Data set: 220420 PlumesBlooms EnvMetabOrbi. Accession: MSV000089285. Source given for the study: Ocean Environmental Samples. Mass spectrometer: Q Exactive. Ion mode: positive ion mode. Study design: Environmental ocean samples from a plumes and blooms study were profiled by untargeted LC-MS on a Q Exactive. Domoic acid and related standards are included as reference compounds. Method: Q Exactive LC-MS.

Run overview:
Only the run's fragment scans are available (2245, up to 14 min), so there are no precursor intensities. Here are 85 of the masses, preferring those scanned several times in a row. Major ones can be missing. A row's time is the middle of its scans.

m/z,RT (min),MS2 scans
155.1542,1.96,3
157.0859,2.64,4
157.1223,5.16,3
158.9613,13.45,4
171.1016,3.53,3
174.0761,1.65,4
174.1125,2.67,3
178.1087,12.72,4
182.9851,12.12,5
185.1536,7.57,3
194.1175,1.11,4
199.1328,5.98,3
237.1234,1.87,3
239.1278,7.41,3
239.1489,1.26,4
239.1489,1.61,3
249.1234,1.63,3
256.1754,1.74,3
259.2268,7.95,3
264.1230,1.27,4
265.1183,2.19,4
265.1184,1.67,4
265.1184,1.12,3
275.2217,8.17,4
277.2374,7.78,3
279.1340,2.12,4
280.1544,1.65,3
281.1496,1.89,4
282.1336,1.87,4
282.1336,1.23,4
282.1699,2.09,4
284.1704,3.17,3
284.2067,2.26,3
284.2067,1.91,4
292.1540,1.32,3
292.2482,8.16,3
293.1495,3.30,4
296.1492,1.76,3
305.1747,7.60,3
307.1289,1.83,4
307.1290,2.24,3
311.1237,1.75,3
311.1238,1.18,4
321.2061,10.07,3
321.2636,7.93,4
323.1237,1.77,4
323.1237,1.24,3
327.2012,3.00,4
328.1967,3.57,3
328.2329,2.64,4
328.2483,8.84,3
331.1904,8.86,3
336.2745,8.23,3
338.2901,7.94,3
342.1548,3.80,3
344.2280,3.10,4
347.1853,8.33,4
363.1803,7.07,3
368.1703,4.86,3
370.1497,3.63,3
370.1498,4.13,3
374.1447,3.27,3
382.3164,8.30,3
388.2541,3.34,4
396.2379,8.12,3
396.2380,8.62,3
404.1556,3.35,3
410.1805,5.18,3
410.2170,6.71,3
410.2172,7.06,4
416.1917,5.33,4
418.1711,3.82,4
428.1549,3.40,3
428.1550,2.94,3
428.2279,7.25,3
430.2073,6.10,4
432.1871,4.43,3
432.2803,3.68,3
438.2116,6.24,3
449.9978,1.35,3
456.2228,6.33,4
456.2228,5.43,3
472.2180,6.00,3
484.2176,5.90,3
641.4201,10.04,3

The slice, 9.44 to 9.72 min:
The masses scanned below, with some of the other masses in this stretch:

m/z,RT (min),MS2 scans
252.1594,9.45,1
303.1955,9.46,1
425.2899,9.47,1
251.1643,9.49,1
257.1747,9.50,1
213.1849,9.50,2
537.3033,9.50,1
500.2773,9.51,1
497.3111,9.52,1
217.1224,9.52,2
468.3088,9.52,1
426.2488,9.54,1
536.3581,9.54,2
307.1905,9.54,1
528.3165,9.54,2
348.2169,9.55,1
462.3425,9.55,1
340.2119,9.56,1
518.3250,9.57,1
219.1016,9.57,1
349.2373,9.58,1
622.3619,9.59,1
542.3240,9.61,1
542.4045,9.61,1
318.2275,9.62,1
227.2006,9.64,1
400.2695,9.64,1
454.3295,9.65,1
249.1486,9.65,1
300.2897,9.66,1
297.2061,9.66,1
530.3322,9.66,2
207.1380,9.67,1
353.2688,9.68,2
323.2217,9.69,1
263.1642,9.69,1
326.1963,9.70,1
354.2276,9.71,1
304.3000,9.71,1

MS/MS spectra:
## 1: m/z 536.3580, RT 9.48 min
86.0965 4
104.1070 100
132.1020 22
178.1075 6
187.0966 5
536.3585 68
Tentative composition C30H50NO7+. A better scan would help confirm this. (p = 0.80).
Fragment ions: 86.0965: C5H12N+; 104.1070: C5H14NO+; 132.1020: C6H14NO2+; 178.1075: C7H16NO4+; 187.0966: C9H15O4+; 536.3585: C30H50NO7+ precursor

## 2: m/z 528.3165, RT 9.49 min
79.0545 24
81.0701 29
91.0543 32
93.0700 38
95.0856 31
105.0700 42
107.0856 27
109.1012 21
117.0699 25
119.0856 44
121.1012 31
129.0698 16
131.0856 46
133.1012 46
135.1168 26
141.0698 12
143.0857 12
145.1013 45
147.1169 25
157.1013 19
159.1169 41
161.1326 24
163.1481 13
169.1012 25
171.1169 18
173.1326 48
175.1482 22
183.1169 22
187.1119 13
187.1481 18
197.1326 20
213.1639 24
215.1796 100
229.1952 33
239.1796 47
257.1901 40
Tentative composition C27H46NO9+. (p = 0.60).
Fragment ions: 79.0545: C6H7+; 81.0701: C6H9+; 91.0543: C7H7+; 93.0700: C7H9+; 95.0856: C7H11+; 105.0700: C8H9+; 107.0856: C8H11+; 109.1012: C8H13+; 117.0699: C9H9+; 119.0856: C9H11+; 121.1012: C9H13+; 129.0698: C10H9+; 131.0856: C10H11+; 135.1168: C10H15+; 141.0698: C11H9+; 143.0857: C11H11+; 145.1013: C11H13+; 147.1169: C11H15+; 157.1013: C12H13+; 159.1169: C12H15+; 161.1326: C12H17+; 163.1481: C12H19+; 169.1012: C13H13+; 171.1169: C13H15+; 173.1326: C13H17+; 175.1482: C13H19+; 183.1169: C14H15+; 187.1119: C13H15O+; 187.1481: C14H19+; 197.1326: C15H17+; 213.1639: C16H21+; 215.1796: C16H23+; 229.1952: C17H25+; 239.1796: C18H23+; 257.1901: C18H25O+

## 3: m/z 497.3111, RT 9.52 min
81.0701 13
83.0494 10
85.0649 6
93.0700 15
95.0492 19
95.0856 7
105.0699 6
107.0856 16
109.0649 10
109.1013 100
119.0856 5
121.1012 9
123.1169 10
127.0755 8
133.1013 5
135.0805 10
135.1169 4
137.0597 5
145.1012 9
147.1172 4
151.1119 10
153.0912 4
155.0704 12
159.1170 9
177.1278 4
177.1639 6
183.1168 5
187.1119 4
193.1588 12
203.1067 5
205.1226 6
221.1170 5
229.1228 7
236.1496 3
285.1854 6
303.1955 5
Likely formula C27H44O8 ([M+H]+, ion C27H45O8+). (p = 0.85).
Fragment ions: 81.0701: C6H9+; 83.0494: C5H7O+; 85.0649: C5H9O+; 93.0700: C7H9+; 95.0492: C6H7O+; 95.0856: C7H11+; 105.0699: C8H9+; 107.0856: C8H11+; 109.0649: C7H9O+; 109.1013: C8H13+; 119.0856: C9H11+; 121.1012: C9H13+; 123.1169: C9H15+; 127.0755: C7H11O2+; 135.0805: C9H11O+; 135.1169: C10H15+; 137.0597: C8H9O2+; 145.1012: C11H13+; 151.1119: C10H15O+; 153.0912: C9H13O2+; 155.0704: C8H11O3+; 159.1170: C12H15+; 177.1278: C12H17O+; 177.1639: C13H21+; 183.1168: C14H15+; 193.1588: C13H21O+; 203.1067: C13H15O2+; 205.1226: C13H17O2+; 221.1170: C13H17O3+; 229.1228: C15H17O2+; 303.1955: C19H27O3+

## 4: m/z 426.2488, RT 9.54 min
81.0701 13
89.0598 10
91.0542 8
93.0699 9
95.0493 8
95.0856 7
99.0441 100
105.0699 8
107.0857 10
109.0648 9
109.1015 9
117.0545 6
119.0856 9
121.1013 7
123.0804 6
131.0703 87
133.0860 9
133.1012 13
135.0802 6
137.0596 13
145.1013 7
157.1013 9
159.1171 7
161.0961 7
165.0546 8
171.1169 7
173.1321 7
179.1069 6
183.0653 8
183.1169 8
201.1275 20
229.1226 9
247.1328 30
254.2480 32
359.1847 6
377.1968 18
Tentative composition C22H36NO7+. (p = 0.86).
Fragment ions: 81.0701: C6H9+; 89.0598: C4H9O2+; 91.0542: C7H7+; 93.0699: C7H9+; 95.0493: C6H7O+; 95.0856: C7H11+; 99.0441: C5H7O2+; 105.0699: C8H9+; 107.0857: C8H11+; 109.0648: C7H9O+; 109.1015: C8H13+; 117.0545: C5H9O3+; 119.0856: C9H11+; 121.1013: C9H13+; 123.0804: C8H11O+; 131.0703: C6H11O3+; 135.0802: C9H11O+; 137.0596: C8H9O2+; 145.1013: C11H13+; 157.1013: C12H13+; 159.1171: C12H15+; 161.0961: C11H13O+; 165.0546: C9H9O3+; 171.1169: C13H15+; 173.1321: C13H17+; 179.1069: C11H15O2+; 183.0653: C9H11O4+; 183.1169: C14H15+; 201.1275: C14H17O+; 229.1226: C15H17O2+; 247.1328: C15H19O3+; 254.2480: C16H32NO+; 359.1847: C21H27O5+; 377.1968: C21H29O6+

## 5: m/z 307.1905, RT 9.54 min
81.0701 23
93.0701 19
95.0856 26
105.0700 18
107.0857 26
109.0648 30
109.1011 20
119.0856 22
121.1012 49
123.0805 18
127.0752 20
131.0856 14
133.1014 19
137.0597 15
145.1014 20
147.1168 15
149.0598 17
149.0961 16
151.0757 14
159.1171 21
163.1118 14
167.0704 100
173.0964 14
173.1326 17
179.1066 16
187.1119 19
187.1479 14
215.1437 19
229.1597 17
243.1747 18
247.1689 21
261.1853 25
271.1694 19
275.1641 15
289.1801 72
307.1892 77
Composition C18H27O4+; not identified further. (p = 1.00).
Fragment ions: 81.0701: C6H9+; 93.0701: C7H9+; 95.0856: C7H11+; 105.0700: C8H9+; 107.0857: C8H11+; 109.0648: C7H9O+; 109.1011: C8H13+; 119.0856: C9H11+; 121.1012: C9H13+; 123.0805: C8H11O+; 127.0752: C7H11O2+; 131.0856: C10H11+; 137.0597: C8H9O2+; 145.1014: C11H13+; 147.1168: C11H15+; 149.0598: C9H9O2+; 149.0961: C10H13O+; 151.0757: C9H11O2+; 159.1171: C12H15+; 163.1118: C11H15O+; 167.0704: C9H11O3+; 173.0964: C12H13O+; 173.1326: C13H17+; 179.1066: C11H15O2+; 187.1119: C13H15O+; 187.1479: C14H19+; 215.1437: C15H19O+ loss of C3H8O3; 229.1597: C16H21O+ loss of C2H6O3; 243.1747: C17H23O+ loss of CH2O2 + H2O; 247.1689: C16H23O2+ loss of C2H4O2; 261.1853: C17H25O2+ loss of CH2O2; 271.1694: C18H23O2+ loss of 2 H2O; 275.1641: C17H23O3+ loss of CH4O; 289.1801: C18H25O3+ loss of H2O; 307.1892: C18H27O4+ precursor

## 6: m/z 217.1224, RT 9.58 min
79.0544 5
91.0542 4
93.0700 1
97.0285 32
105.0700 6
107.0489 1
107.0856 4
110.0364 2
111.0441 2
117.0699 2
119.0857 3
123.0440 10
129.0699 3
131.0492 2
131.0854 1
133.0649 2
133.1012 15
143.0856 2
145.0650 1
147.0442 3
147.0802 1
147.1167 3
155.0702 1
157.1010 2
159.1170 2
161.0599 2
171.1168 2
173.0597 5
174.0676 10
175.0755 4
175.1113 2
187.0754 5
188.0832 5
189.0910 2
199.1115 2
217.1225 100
Composition C14H17O2+; not identified further. (p = 1.00).
Fragment ions: 79.0544: C6H7+; 91.0542: C7H7+; 97.0285: C5H5O2+; 105.0700: C8H9+; 107.0856: C8H11+; 111.0441: C6H7O2+; 117.0699: C9H9+; 119.0857: C9H11+ loss of C5H6O2; 123.0440: C7H7O2+ loss of C7H10; 129.0699: C10H9+ loss of C4H8O2; 131.0492: C9H7O+ loss of C5H10O; 131.0854: C10H11+ loss of C4H6O2; 133.0649: C9H9O+ loss of C5H8O; 143.0856: C11H11+ loss of C3H6O2; 147.0442: C9H7O2+ loss of C5H10; 147.0802: C10H11O+ loss of C4H6O; 147.1167: C11H15+ loss of C3H2O2; 157.1010: C12H13+ loss of C2H4O2; 159.1170: C12H15+ loss of C2H2O2; 161.0599: C10H9O2+ loss of C4H8; 171.1168: C13H15+ loss of CH2O2; 173.0597: C11H9O2+ loss of C3H8; 174.0676: C11H10O2+•; 175.0755: C11H11O2+ loss of C3H6; 175.1113: C12H15O+ loss of C2H2O; 187.0754: C12H11O2+ loss of C2H6; 188.0832: C12H12O2+•; 189.0910: C12H13O2+ loss of C2H4; 199.1115: C14H15O+ loss of H2O; 217.1225: C14H17O2+ precursor

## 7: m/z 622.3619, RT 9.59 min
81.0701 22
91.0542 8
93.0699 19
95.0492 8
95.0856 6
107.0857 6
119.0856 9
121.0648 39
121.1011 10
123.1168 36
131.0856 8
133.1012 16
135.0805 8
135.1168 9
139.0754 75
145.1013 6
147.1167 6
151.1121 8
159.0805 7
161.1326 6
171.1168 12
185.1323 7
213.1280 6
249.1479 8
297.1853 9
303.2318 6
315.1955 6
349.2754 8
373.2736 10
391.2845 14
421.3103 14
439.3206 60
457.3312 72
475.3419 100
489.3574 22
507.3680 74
Tentative composition C30H56NO10S+. (p = 0.75).
Fragment ions: 81.0701: C6H9+; 91.0542: C7H7+; 93.0699: C7H9+; 95.0492: C6H7O+; 95.0856: C7H11+; 107.0857: C8H11+; 119.0856: C9H11+; 121.0648: C8H9O+; 121.1011: C9H13+; 123.1168: C9H15+; 131.0856: C10H11+; 135.0805: C9H11O+; 135.1168: C10H15+; 139.0754: C8H11O2+; 145.1013: C11H13+; 147.1167: C11H15+; 151.1121: C10H15O+; 159.0805: C11H11O+; 161.1326: C12H17+; 171.1168: C13H15+; 185.1323: C14H17+; 213.1280: C15H17O+; 249.1479: C15H21O3+; 297.1853: C20H25O2+; 303.2318: C20H31O2+; 315.1955: C20H27O3+; 391.2845: C24H39O4+; 421.3103: C29H41O2+; 439.3206: C29H43O3+; 457.3312: C29H45O4+; 475.3419: C29H47O5+

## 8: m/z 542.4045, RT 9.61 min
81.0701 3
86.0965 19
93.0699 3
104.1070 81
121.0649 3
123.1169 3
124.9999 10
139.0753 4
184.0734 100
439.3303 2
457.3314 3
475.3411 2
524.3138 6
Small ions: 104.1070 C5H14NO+, 86.0965 C5H12N+. Often a marker: 104.1070 (choline); isomers are possible.

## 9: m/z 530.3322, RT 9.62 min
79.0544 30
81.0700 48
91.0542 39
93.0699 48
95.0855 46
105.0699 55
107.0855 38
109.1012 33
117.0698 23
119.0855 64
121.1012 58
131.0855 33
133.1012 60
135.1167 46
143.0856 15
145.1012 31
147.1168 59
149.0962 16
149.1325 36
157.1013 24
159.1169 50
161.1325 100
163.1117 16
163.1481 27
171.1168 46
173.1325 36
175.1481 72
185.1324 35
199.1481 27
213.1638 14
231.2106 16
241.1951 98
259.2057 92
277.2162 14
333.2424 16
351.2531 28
Likely formula C27H44O9 ([M+NH4]+, ion C27H48NO9+). (p = 0.97).
Fragment ions: 79.0544: C6H7+; 81.0700: C6H9+; 91.0542: C7H7+; 93.0699: C7H9+; 95.0855: C7H11+; 105.0699: C8H9+; 107.0855: C8H11+; 109.1012: C8H13+; 117.0698: C9H9+; 119.0855: C9H11+; 121.1012: C9H13+; 131.0855: C10H11+; 135.1167: C10H15+; 143.0856: C11H11+; 145.1012: C11H13+; 147.1168: C11H15+; 149.0962: C10H13O+; 149.1325: C11H17+; 157.1013: C12H13+; 159.1169: C12H15+; 161.1325: C12H17+; 163.1117: C11H15O+; 163.1481: C12H19+; 171.1168: C13H15+; 173.1325: C13H17+; 175.1481: C13H19+; 185.1324: C14H17+; 199.1481: C15H19+; 213.1638: C16H21+; 231.2106: C17H27+; 241.1951: C18H25+; 259.2057: C18H27O+; 277.2162: C18H29O2+; 333.2424: C21H33O3+; 351.2531: C21H35O4+

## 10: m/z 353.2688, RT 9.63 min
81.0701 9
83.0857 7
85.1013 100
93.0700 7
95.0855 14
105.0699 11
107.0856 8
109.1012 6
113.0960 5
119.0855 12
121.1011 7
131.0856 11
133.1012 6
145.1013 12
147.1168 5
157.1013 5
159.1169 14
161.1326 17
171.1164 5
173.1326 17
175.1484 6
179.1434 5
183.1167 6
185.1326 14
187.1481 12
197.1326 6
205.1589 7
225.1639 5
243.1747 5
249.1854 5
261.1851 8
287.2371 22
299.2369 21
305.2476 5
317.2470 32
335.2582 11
Likely formula C21H36O4 ([M+H]+, ion C21H37O4+). (p = 0.88).
Fragment ions: 81.0701: C6H9+; 83.0857: C6H11+; 85.1013: C6H13+; 93.0700: C7H9+; 95.0855: C7H11+; 105.0699: C8H9+; 107.0856: C8H11+; 109.1012: C8H13+; 113.0960: C7H13O+; 119.0855: C9H11+; 121.1011: C9H13+; 131.0856: C10H11+; 145.1013: C11H13+; 147.1168: C11H15+; 157.1013: C12H13+; 159.1169: C12H15+; 161.1326: C12H17+; 171.1164: C13H15+; 173.1326: C13H17+; 175.1484: C13H19+; 179.1434: C12H19O+; 183.1167: C14H15+; 185.1326: C14H17+; 187.1481: C14H19+; 205.1589: C14H21O+; 249.1854: C16H25O2+; 287.2371: C20H31O+; 299.2369: C21H31O+ loss of 3 H2O; 305.2476: C20H33O2+ loss of CH4O2; 317.2470: C21H33O2+ loss of 2 H2O; 335.2582: C21H35O3+ loss of H2O

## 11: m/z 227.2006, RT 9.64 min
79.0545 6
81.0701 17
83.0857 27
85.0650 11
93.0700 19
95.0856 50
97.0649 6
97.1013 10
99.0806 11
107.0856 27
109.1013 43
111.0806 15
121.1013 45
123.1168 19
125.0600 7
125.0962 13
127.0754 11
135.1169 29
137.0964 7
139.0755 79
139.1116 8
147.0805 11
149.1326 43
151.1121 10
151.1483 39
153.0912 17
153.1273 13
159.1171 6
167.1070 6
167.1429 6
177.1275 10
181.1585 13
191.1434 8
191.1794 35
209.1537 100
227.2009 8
Likely formula C14H26O2 ([M+H]+, ion C14H27O2+). (p = 0.93).
Fragment ions: 79.0545: C6H7+; 81.0701: C6H9+; 83.0857: C6H11+; 85.0650: C5H9O+; 93.0700: C7H9+; 95.0856: C7H11+; 97.0649: C6H9O+; 97.1013: C7H13+; 99.0806: C6H11O+; 107.0856: C8H11+; 109.1013: C8H13+; 111.0806: C7H11O+; 121.1013: C9H13+; 123.1168: C9H15+; 125.0962: C8H13O+; 127.0754: C7H11O2+; 139.1116: C9H15O+ loss of C5H12O; 149.1326: C11H17+; 151.1483: C11H19+ loss of C3H8O2; 153.1273: C10H17O+ loss of C4H10O; 167.1429: C11H19O+ loss of C3H8O; 181.1585: C12H21O+ loss of C2H6O; 191.1794: C14H23+ loss of 2 H2O; 227.2009: C14H27O2+ precursor

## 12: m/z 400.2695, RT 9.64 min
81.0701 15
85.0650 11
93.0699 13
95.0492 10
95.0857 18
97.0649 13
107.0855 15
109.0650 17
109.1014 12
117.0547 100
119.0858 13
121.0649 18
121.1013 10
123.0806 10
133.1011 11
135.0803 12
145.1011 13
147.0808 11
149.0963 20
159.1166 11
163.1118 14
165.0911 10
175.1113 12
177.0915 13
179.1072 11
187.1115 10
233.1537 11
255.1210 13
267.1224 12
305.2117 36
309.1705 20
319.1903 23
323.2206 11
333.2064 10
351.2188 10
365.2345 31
Tentative composition C21H38NO6+. (p = 0.57).
Fragment ions: 81.0701: C6H9+; 85.0650: C5H9O+; 93.0699: C7H9+; 95.0492: C6H7O+; 95.0857: C7H11+; 97.0649: C6H9O+; 107.0855: C8H11+; 109.0650: C7H9O+; 109.1014: C8H13+; 117.0547: C5H9O3+; 119.0858: C9H11+; 121.0649: C8H9O+; 121.1013: C9H13+; 123.0806: C8H11O+; 135.0803: C9H11O+; 145.1011: C11H13+; 147.0808: C10H11O+; 149.0963: C10H13O+; 159.1166: C12H15+; 163.1118: C11H15O+; 165.0911: C10H13O2+; 175.1113: C12H15O+; 177.0915: C11H13O2+; 179.1072: C11H15O2+; 187.1115: C13H15O+; 305.2117: C19H29O3+; 319.1903: C19H27O4+; 333.2064: C20H29O4+

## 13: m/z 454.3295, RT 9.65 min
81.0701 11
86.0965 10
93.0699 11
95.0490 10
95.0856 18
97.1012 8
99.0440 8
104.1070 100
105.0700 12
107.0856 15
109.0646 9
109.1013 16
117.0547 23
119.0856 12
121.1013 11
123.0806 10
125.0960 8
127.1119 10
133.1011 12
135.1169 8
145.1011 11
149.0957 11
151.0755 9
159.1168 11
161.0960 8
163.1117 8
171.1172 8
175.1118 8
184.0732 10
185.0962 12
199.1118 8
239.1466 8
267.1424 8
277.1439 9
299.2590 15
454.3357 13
Probably LPC O-14:0, C22H48NO6P, as [M+H]+. A better scan would help confirm this. (p = 0.71).
Fragment ions: 81.0701: C6H9+; 86.0965: C5H12N+; 93.0699: C7H9+; 95.0490: C6H7O+; 95.0856: C7H11+; 97.1012: C7H13+; 99.0440: C5H7O2+; 104.1070: C5H14NO+; 105.0700: C8H9+; 107.0856: C8H11+; 109.0646: C7H9O+; 109.1013: C8H13+; 117.0547: C5H9O3+; 119.0856: C9H11+; 121.1013: C9H13+; 123.0806: C8H11O+; 125.0960: C8H13O+; 127.1119: C8H15O+; 135.1169: C10H15+; 145.1011: C11H13+; 149.0957: C10H13O+; 151.0755: C9H11O2+; 159.1168: C12H15+; 161.0960: C11H13O+; 163.1117: C11H15O+; 171.1172: C13H15+; 175.1118: C12H15O+; 184.0732: C5H15NO4P+; 185.0962: C13H13O+; 199.1118: C14H15O+; 299.2590: C18H35O3+

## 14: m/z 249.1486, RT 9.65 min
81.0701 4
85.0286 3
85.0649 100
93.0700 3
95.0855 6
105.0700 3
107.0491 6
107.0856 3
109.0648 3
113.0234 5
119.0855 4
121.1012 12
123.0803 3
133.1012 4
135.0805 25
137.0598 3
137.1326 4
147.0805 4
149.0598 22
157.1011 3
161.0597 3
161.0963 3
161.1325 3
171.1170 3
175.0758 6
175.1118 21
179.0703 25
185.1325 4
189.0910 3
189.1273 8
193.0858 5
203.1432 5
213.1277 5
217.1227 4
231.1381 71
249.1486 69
Likely formula C15H20O3 ([M+H]+, ion C15H21O3+). (p = 0.90).
Fragment ions: 81.0701: C6H9+; 85.0649: C5H9O+; 95.0855: C7H11+; 107.0491: C7H7O+; 113.0234: C5H5O3+; 119.0855: C9H11+; 121.1012: C9H13+; 135.0805: C9H11O+; 149.0598: C9H9O2+; 175.0758: C11H11O2+ loss of C4H10O; 175.1118: C12H15O+ loss of C3H6O2; 179.0703: C10H11O3+ loss of C5H10; 189.1273: C13H17O+ loss of C2H4O2; 193.0858: C11H13O3+ loss of C4H8; 203.1432: C14H19O+ loss of CH2O2; 213.1277: C15H17O+ loss of 2 H2O; 231.1381: C15H19O2+ loss of H2O; 249.1486: C15H21O3+ precursor

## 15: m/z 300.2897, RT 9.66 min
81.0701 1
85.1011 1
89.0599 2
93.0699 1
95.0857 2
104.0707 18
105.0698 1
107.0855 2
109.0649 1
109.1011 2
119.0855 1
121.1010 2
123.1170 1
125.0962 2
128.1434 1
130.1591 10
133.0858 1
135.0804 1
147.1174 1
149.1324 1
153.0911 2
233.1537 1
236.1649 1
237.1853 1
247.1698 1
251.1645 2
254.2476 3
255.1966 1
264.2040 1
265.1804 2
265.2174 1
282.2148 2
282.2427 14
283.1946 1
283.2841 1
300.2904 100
Tentative composition C18H38NO2+. (p = 0.84).
Fragment ions: 81.0701: C6H9+; 85.1011: C6H13+; 93.0699: C7H9+; 95.0857: C7H11+; 104.0707: C4H10NO2+; 105.0698: C8H9+; 107.0855: C8H11+; 109.0649: C7H9O+; 109.1011: C8H13+; 119.0855: C9H11+; 121.1010: C9H13+; 123.1170: C9H15+; 125.0962: C8H13O+; 128.1434: C8H18N+; 130.1591: C8H20N+; 147.1174: C11H15+; 149.1324: C11H17+; 254.2476: C16H32NO+ loss of C2H6O; 300.2904: C18H38NO2+ precursor

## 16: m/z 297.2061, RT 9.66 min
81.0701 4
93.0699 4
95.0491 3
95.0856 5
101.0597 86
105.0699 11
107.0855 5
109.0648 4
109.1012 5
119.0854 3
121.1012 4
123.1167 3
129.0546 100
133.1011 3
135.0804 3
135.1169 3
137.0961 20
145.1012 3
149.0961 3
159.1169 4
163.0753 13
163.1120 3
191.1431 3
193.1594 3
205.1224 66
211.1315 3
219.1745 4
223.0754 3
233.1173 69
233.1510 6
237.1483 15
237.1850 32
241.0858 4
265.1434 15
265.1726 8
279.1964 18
Tentative composition C17H29O4+. (p = 0.75).
Fragment ions: 81.0701: C6H9+; 93.0699: C7H9+; 95.0856: C7H11+; 101.0597: C5H9O2+; 105.0699: C8H9+; 107.0855: C8H11+; 109.0648: C7H9O+; 109.1012: C8H13+; 121.1012: C9H13+; 129.0546: C6H9O3+; 137.0961: C9H13O+; 163.0753: C10H11O2+; 219.1745: C15H23O+ loss of C2H6O3; 237.1483: C14H21O3+ loss of C3H8O; 237.1850: C15H25O2+ loss of C2H4O2; 279.1964: C17H27O3+ loss of H2O

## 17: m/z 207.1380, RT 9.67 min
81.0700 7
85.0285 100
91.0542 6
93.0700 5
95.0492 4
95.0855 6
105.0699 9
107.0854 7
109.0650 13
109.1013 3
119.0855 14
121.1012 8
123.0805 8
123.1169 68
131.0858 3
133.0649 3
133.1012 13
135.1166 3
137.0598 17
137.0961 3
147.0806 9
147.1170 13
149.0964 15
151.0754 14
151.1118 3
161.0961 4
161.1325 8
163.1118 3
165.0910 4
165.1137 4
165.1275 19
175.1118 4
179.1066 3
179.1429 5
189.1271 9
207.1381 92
Composition C13H19O2+; not identified further. (p = 1.00).
Fragment ions: 81.0700: C6H9+; 85.0285: C4H5O2+; 91.0542: C7H7+; 93.0700: C7H9+; 95.0855: C7H11+; 105.0699: C8H9+; 107.0854: C8H11+; 109.0650: C7H9O+ loss of C6H10O; 119.0855: C9H11+ loss of C4H8O2; 121.1012: C9H13+ loss of C4H6O2; 123.0805: C8H11O+ loss of C5H8O; 123.1169: C9H15+ loss of C4H4O2; 137.0598: C8H9O2+ loss of C5H10; 147.0806: C10H11O+ loss of C3H8O; 147.1170: C11H15+ loss of C2H4O2; 149.0964: C10H13O+ loss of C3H6O; 151.0754: C9H11O2+ loss of C4H8; 161.1325: C12H17+ loss of CH2O2; 165.0910: C10H13O2+ loss of C3H6; 165.1275: C11H17O+ loss of C2H2O; 175.1118: C12H15O+ loss of CH4O; 179.1429: C12H19O+ loss of CO; 189.1271: C13H17O+ loss of H2O; 207.1381: C13H19O2+ precursor

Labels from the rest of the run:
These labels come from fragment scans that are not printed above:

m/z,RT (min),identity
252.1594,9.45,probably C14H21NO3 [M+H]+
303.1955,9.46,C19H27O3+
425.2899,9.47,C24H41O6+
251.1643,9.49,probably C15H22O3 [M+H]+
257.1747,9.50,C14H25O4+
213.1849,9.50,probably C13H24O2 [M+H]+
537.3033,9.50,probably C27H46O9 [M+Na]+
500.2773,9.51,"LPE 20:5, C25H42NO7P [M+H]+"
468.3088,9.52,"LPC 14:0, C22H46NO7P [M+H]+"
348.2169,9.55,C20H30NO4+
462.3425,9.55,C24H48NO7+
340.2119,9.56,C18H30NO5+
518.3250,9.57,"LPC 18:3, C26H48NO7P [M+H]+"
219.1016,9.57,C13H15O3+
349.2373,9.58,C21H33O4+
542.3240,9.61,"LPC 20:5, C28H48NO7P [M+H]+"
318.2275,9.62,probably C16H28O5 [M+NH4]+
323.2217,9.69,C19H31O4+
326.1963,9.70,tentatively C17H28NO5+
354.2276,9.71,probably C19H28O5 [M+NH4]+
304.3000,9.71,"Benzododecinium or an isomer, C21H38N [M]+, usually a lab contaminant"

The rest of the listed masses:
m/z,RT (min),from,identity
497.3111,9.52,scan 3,probably C27H44O8 [M+H]+
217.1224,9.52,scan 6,C14H17O2+
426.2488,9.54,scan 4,tentatively C22H36NO7+
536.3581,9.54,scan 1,tentatively C30H50NO7+
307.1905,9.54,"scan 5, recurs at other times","C18H27O4+ (perhaps background, or a peak's tail)"
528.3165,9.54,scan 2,tentatively C27H46NO9+
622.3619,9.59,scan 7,tentatively C30H56NO10S+
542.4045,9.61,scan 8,unassigned
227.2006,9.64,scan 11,probably C14H26O2 [M+H]+
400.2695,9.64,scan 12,tentatively C21H38NO6+
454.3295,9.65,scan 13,"likely LPC O-14:0, C22H48NO6P [M+H]+"
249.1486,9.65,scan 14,probably C15H20O3 [M+H]+
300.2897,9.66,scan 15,tentatively C18H38NO2+
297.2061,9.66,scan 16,tentatively C17H29O4+
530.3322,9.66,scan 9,probably C27H44O9 [M+NH4]+
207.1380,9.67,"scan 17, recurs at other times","C13H19O2+ (perhaps background, or a peak's tail)"
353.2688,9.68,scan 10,probably C21H36O4 [M+H]+
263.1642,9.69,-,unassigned